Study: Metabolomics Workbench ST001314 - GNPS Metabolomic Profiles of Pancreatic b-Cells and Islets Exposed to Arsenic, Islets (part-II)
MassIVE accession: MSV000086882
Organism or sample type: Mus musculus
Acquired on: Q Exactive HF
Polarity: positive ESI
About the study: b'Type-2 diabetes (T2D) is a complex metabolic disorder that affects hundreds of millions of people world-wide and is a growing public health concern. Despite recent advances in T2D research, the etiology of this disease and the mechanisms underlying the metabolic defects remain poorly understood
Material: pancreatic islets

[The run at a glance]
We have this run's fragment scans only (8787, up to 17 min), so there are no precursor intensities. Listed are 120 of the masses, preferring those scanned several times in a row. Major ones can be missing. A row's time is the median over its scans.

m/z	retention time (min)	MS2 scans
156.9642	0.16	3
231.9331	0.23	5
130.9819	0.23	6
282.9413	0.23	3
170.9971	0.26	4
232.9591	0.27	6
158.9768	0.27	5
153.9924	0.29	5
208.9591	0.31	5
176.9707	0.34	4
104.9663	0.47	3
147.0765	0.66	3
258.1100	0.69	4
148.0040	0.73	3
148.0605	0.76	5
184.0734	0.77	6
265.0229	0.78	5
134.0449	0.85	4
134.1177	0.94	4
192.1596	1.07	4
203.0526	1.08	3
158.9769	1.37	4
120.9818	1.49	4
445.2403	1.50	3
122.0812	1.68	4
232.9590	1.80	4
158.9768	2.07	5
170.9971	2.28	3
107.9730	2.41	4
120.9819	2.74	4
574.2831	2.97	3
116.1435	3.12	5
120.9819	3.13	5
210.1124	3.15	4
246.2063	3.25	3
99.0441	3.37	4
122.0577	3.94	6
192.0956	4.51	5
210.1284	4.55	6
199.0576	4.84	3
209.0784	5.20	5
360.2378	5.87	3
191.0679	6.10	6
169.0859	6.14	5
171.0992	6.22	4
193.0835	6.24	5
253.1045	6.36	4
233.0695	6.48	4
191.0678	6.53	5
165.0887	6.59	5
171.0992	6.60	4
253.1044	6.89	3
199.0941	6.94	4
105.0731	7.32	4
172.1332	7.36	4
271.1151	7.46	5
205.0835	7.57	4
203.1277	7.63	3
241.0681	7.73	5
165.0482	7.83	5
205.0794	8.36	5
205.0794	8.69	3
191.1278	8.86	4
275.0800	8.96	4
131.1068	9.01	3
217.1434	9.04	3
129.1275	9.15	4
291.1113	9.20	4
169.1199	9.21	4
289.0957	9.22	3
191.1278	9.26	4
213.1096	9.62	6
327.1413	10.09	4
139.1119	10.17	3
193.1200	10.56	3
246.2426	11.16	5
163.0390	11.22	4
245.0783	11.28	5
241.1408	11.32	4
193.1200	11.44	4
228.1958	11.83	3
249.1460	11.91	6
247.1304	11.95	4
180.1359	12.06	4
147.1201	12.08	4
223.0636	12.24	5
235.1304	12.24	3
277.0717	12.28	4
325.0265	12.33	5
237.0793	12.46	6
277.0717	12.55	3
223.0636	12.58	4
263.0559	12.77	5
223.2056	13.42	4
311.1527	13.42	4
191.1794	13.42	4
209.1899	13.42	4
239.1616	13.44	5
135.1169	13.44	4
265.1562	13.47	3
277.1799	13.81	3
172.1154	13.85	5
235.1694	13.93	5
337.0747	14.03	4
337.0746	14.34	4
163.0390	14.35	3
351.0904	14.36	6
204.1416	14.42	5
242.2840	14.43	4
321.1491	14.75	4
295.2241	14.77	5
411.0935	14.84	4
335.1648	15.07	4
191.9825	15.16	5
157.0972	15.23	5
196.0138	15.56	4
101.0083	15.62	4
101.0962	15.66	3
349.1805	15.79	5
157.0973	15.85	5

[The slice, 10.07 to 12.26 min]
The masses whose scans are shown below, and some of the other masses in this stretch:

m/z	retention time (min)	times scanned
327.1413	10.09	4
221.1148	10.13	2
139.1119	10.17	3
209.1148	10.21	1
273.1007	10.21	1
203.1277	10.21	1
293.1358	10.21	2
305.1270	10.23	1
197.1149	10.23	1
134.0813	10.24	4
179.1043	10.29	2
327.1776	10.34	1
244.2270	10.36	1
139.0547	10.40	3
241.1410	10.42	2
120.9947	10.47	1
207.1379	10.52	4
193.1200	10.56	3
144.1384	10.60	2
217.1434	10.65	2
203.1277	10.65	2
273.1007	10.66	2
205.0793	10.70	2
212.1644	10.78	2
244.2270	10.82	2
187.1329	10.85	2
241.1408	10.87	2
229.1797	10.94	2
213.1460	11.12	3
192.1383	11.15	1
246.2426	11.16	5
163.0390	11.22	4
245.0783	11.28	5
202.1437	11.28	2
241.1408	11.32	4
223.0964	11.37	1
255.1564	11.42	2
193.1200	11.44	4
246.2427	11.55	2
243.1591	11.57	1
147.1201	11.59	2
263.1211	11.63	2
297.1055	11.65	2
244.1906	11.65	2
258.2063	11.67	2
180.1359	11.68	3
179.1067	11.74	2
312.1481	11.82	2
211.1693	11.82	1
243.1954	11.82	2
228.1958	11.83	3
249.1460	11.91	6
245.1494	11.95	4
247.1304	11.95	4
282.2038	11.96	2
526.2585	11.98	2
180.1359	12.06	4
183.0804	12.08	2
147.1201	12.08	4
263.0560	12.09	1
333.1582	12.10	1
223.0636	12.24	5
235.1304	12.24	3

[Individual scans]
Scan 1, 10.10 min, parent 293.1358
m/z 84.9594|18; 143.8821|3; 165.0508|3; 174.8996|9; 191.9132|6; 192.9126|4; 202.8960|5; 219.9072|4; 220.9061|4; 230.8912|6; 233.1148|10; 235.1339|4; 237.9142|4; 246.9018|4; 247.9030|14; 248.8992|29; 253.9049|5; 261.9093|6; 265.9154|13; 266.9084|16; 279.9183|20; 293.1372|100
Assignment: Reads as inorganic or metal-containing ion.

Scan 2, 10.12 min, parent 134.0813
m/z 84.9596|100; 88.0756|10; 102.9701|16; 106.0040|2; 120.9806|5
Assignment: Tentative composition C5H12NO3+. This ion alone may not settle the call. Much of the strong signal is not assigned to this ion.

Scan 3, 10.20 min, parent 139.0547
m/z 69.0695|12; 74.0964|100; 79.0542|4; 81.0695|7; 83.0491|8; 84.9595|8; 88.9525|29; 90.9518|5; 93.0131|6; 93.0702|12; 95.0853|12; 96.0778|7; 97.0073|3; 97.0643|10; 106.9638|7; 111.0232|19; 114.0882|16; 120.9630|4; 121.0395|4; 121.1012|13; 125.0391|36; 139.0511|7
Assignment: Mass differences fit C2H4 to 111.0232.

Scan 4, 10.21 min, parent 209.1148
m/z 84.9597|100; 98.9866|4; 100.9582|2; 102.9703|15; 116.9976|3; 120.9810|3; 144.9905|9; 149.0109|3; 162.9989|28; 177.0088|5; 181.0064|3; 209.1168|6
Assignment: Tentative composition C10H18NaO3+. This ion alone may not settle the call. Much of the strong signal is not assigned to this ion.

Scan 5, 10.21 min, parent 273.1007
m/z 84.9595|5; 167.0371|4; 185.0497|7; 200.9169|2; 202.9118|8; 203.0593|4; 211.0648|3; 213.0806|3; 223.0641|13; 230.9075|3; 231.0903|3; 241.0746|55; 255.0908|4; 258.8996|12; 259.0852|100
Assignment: Reads as metal adduct ion.

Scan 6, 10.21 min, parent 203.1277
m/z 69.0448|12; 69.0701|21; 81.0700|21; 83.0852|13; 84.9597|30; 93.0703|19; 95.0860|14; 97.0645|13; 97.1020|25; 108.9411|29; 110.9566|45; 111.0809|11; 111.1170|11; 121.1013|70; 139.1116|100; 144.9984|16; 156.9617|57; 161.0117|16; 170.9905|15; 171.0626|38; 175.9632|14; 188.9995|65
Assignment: Mass differences fit CH2O2 + H2O to 139.1116.

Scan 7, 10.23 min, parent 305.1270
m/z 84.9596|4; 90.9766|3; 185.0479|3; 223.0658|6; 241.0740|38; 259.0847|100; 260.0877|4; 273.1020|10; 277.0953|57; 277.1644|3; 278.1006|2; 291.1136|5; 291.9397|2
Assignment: Mass differences fit C2H4 to 277.0953, C2H6O to 259.0847.

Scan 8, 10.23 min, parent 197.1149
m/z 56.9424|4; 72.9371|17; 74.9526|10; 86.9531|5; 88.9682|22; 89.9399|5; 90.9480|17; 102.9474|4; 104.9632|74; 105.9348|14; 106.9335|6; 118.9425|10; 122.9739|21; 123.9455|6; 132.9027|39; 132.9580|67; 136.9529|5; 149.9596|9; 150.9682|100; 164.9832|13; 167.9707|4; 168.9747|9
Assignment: Reads as inorganic or metal-containing ion.

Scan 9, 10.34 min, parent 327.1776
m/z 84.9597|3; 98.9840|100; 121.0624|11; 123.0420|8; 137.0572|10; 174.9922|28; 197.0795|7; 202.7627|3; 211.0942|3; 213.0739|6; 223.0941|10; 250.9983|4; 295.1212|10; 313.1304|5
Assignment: Tentative formulas, best first: C15H28NaO6+ 0.10.

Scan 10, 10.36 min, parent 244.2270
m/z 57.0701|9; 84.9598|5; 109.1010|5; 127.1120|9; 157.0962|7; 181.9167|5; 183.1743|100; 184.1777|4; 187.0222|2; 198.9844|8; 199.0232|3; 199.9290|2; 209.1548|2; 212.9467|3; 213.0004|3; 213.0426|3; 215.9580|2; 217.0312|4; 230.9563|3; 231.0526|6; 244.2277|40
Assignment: Ion formula C14H30NO2+; adduct and structure open.
Assigned peaks: 57.0701 = C4H9+; 109.1010 = C8H13+; 127.1120 = C8H15O+; 183.1743 = C12H23O+; 244.2277 = C14H30NO2+ precursor

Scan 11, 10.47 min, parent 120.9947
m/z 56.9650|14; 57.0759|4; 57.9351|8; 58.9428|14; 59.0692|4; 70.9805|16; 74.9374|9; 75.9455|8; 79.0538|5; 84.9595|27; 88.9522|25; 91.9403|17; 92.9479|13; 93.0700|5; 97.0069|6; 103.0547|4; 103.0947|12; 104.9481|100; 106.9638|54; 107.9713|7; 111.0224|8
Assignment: Reads as inorganic or metal-containing ion.

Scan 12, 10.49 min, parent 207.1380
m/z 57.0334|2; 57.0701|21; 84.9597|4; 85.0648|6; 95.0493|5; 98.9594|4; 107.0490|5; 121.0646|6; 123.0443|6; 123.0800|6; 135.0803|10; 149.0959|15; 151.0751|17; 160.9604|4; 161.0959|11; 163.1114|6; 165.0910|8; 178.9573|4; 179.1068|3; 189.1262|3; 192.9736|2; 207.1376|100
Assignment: Ion formula C13H19O2+; adduct and structure open.
Assigned peaks: 57.0334 = C3H5O+; 57.0701 = C4H9+; 85.0648 = C5H9O+; 95.0493 = C6H7O+; 107.0490 = C7H7O+; 121.0646 = C8H9O+; 123.0443 = C7H7O2+; 123.0800 = C8H11O+; 135.0803 = C9H11O+; 149.0959 = C10H13O+; 151.0751 = C9H11O2+; 161.0959 = C11H13O+; 163.1114 = C11H15O+; 165.0910 = C10H13O2+; 179.1068 = C11H15O2+; 189.1262 = C13H17O+; 207.1376 = C13H19O2+ precursor

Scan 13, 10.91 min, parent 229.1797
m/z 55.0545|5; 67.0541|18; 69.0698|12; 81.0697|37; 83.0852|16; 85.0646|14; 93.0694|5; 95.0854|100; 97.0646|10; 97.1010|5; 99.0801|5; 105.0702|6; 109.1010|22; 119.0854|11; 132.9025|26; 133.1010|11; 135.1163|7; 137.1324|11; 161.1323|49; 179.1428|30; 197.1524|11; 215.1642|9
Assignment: Ion C13H25O3+, likely [M+H]+ of C13H24O3; structure open.
Assigned peaks: 55.0545 = C4H7+; 67.0541 = C5H7+; 69.0698 = C5H9+; 81.0697 = C6H9+; 83.0852 = C6H11+; 85.0646 = C5H9O+; 93.0694 = C7H9+; 95.0854 = C7H11+; 97.0646 = C6H9O+; 97.1010 = C7H13+; 99.0801 = C6H11O+; 105.0702 = C8H9+; 109.1010 = C8H13+; 119.0854 = C9H11+; 133.1010 = C10H13+; 135.1163 = C10H15+; 137.1324 = C10H17+; 161.1323 = C12H17+; 179.1428 = C12H19O+; 197.1524 = C12H21O2+; 215.1642 = C12H23O3+

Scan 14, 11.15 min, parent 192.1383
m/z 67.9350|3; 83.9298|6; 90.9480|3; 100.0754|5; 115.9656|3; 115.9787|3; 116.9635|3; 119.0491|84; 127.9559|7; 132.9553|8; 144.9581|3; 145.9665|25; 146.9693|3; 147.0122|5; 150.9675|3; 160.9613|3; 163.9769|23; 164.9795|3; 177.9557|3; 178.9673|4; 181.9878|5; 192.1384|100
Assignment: Ion formula C12H18NO+; adduct and structure open. Class: Benzene and substituted derivatives.
Assigned peaks: 100.0754 = C5H10NO+; 119.0491 = C8H7O+; 192.1384 = C12H18NO+ precursor

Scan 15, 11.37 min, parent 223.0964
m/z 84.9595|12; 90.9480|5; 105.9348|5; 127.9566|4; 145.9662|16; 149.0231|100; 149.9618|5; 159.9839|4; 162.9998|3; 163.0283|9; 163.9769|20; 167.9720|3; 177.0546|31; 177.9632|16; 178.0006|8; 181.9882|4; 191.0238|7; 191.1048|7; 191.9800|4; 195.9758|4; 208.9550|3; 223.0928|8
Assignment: Ion C12H15O4+, likely [M+H]+ of C12H14O4; structure open.
Chance of each structure for C12H14O4 [M+H]+: Diethyl phthalate, CCOC(=O)c1ccccc1C(=O)OCC: 0.35; Monobutyl phthalate, CCCCOC(=O)c1ccccc1C(=O)O: 0.04; not listed: 0.61
Assigned peaks: 149.0231 = C8H5O3+; 177.0546 = C10H9O3+

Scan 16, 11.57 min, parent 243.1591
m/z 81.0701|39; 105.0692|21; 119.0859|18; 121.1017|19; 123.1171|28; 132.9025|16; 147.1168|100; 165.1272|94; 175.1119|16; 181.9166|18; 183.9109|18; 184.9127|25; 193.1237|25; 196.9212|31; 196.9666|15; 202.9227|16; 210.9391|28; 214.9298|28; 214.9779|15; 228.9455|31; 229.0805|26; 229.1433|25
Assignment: Ion C13H23O4+, likely [M+H]+ of C13H22O4; structure open.
Assigned peaks: 81.0701 = C6H9+; 105.0692 = C8H9+; 119.0859 = C9H11+; 121.1017 = C9H13+; 123.1171 = C9H15+; 147.1168 = C11H15+; 165.1272 = C11H17O+; 175.1119 = C12H15O+; 229.1433 = C12H21O4+

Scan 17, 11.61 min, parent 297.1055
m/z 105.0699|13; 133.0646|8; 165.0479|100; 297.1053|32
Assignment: Tentative composition C17H17N2OS+.
Assigned peaks: 105.0699 = C8H9+; 133.0646 = C9H9O+; 165.0479 = C8H9N2S+; 297.1053 = C17H17N2OS+ precursor

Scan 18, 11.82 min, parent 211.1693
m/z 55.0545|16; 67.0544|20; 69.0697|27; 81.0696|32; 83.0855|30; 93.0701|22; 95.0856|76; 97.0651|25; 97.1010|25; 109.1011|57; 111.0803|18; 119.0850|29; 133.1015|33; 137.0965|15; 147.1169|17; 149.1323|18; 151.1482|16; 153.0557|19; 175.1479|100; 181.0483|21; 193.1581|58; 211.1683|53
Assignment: Ion formula C13H23O2+; adduct and structure open.
Assigned peaks: 55.0545 = C4H7+; 67.0544 = C5H7+; 69.0697 = C5H9+; 81.0696 = C6H9+; 83.0855 = C6H11+; 93.0701 = C7H9+; 95.0856 = C7H11+; 97.0651 = C6H9O+; 97.1010 = C7H13+; 109.1011 = C8H13+; 111.0803 = C7H11O+; 133.1015 = C10H13+; 137.0965 = C9H13O+; 147.1169 = C11H15+; 149.1323 = C11H17+; 151.1482 = C11H19+; 175.1479 = C13H19+; 193.1581 = C13H21O+; 211.1683 = C13H23O2+ precursor

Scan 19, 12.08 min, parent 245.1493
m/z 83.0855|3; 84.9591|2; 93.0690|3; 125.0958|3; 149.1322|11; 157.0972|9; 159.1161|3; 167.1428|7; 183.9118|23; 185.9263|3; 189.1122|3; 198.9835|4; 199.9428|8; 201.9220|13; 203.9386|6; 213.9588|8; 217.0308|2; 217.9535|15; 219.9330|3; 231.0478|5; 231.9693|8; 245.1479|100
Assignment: Tentative composition C11H21N2O4+. This spectrum alone may not be enough to confirm it.

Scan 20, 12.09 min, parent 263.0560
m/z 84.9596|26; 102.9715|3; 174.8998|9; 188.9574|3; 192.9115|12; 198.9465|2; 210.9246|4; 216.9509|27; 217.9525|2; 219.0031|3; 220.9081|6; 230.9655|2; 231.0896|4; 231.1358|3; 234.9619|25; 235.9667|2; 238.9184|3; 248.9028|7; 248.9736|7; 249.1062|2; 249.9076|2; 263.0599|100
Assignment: Reads as inorganic or metal-containing ion.

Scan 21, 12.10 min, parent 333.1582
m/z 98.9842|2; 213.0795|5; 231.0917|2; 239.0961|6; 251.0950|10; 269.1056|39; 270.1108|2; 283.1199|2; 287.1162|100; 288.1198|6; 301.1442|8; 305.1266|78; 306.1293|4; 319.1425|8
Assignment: Reads as metal adduct ion.

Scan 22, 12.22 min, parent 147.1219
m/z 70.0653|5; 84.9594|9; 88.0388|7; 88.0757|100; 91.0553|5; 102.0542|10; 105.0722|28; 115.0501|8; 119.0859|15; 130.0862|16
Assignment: No annotation.

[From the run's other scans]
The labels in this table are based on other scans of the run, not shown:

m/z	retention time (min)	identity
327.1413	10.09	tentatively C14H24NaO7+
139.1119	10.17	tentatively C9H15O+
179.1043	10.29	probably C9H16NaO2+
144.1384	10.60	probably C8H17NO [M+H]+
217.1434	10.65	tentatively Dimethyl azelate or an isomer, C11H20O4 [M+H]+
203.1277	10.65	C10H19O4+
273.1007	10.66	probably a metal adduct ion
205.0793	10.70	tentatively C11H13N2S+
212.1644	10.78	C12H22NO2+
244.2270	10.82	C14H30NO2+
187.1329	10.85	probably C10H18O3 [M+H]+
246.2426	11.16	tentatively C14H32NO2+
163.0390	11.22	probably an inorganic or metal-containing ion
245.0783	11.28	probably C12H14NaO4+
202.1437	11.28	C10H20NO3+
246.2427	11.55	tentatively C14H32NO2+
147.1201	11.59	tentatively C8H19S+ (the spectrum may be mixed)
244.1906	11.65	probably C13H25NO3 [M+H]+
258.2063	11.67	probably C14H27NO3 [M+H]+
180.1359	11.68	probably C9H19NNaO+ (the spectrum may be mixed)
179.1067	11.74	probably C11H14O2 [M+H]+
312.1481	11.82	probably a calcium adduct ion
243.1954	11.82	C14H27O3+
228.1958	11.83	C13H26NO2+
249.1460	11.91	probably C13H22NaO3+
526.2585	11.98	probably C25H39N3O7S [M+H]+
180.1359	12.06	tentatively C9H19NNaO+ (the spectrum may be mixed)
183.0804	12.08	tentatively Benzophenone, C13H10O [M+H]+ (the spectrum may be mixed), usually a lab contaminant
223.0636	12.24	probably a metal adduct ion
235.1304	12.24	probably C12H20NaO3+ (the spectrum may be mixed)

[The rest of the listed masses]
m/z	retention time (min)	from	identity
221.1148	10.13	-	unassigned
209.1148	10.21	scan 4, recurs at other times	tentatively C10H18NaO3+ (the spectrum may be mixed) (perhaps background, or a peak's tail)
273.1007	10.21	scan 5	probably a metal adduct ion
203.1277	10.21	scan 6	unassigned
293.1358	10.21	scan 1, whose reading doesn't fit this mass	unassigned
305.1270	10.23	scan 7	unassigned
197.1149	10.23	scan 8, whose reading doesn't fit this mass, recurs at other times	unassigned (perhaps background, or a peak's tail)
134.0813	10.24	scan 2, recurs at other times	tentatively C5H12NO3+ (the spectrum may be mixed) (perhaps background, or a peak's tail)
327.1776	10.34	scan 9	unassigned
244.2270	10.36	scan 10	C14H30NO2+
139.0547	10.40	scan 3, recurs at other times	unassigned (perhaps background, or a peak's tail)
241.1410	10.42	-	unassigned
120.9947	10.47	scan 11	probably an inorganic or metal-containing ion
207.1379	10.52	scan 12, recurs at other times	C13H19O2+ (perhaps background, or a peak's tail)
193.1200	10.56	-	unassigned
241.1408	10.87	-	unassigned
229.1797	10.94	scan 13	probably C13H24O3 [M+H]+
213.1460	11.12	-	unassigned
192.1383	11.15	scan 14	C12H18NO+
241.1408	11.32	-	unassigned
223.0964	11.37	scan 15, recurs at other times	probably C12H14O4 [M+H]+ (perhaps background, or a peak's tail)
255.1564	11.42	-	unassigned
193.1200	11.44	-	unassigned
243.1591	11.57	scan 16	probably C13H22O4 [M+H]+
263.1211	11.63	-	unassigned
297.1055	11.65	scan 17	tentatively C17H17N2OS+
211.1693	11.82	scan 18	C13H23O2+
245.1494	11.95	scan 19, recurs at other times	tentatively C11H21N2O4+ (perhaps background, or a peak's tail)
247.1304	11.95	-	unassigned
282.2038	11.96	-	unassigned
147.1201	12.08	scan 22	unassigned
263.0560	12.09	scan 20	probably an inorganic or metal-containing ion
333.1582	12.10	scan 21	probably a metal adduct ion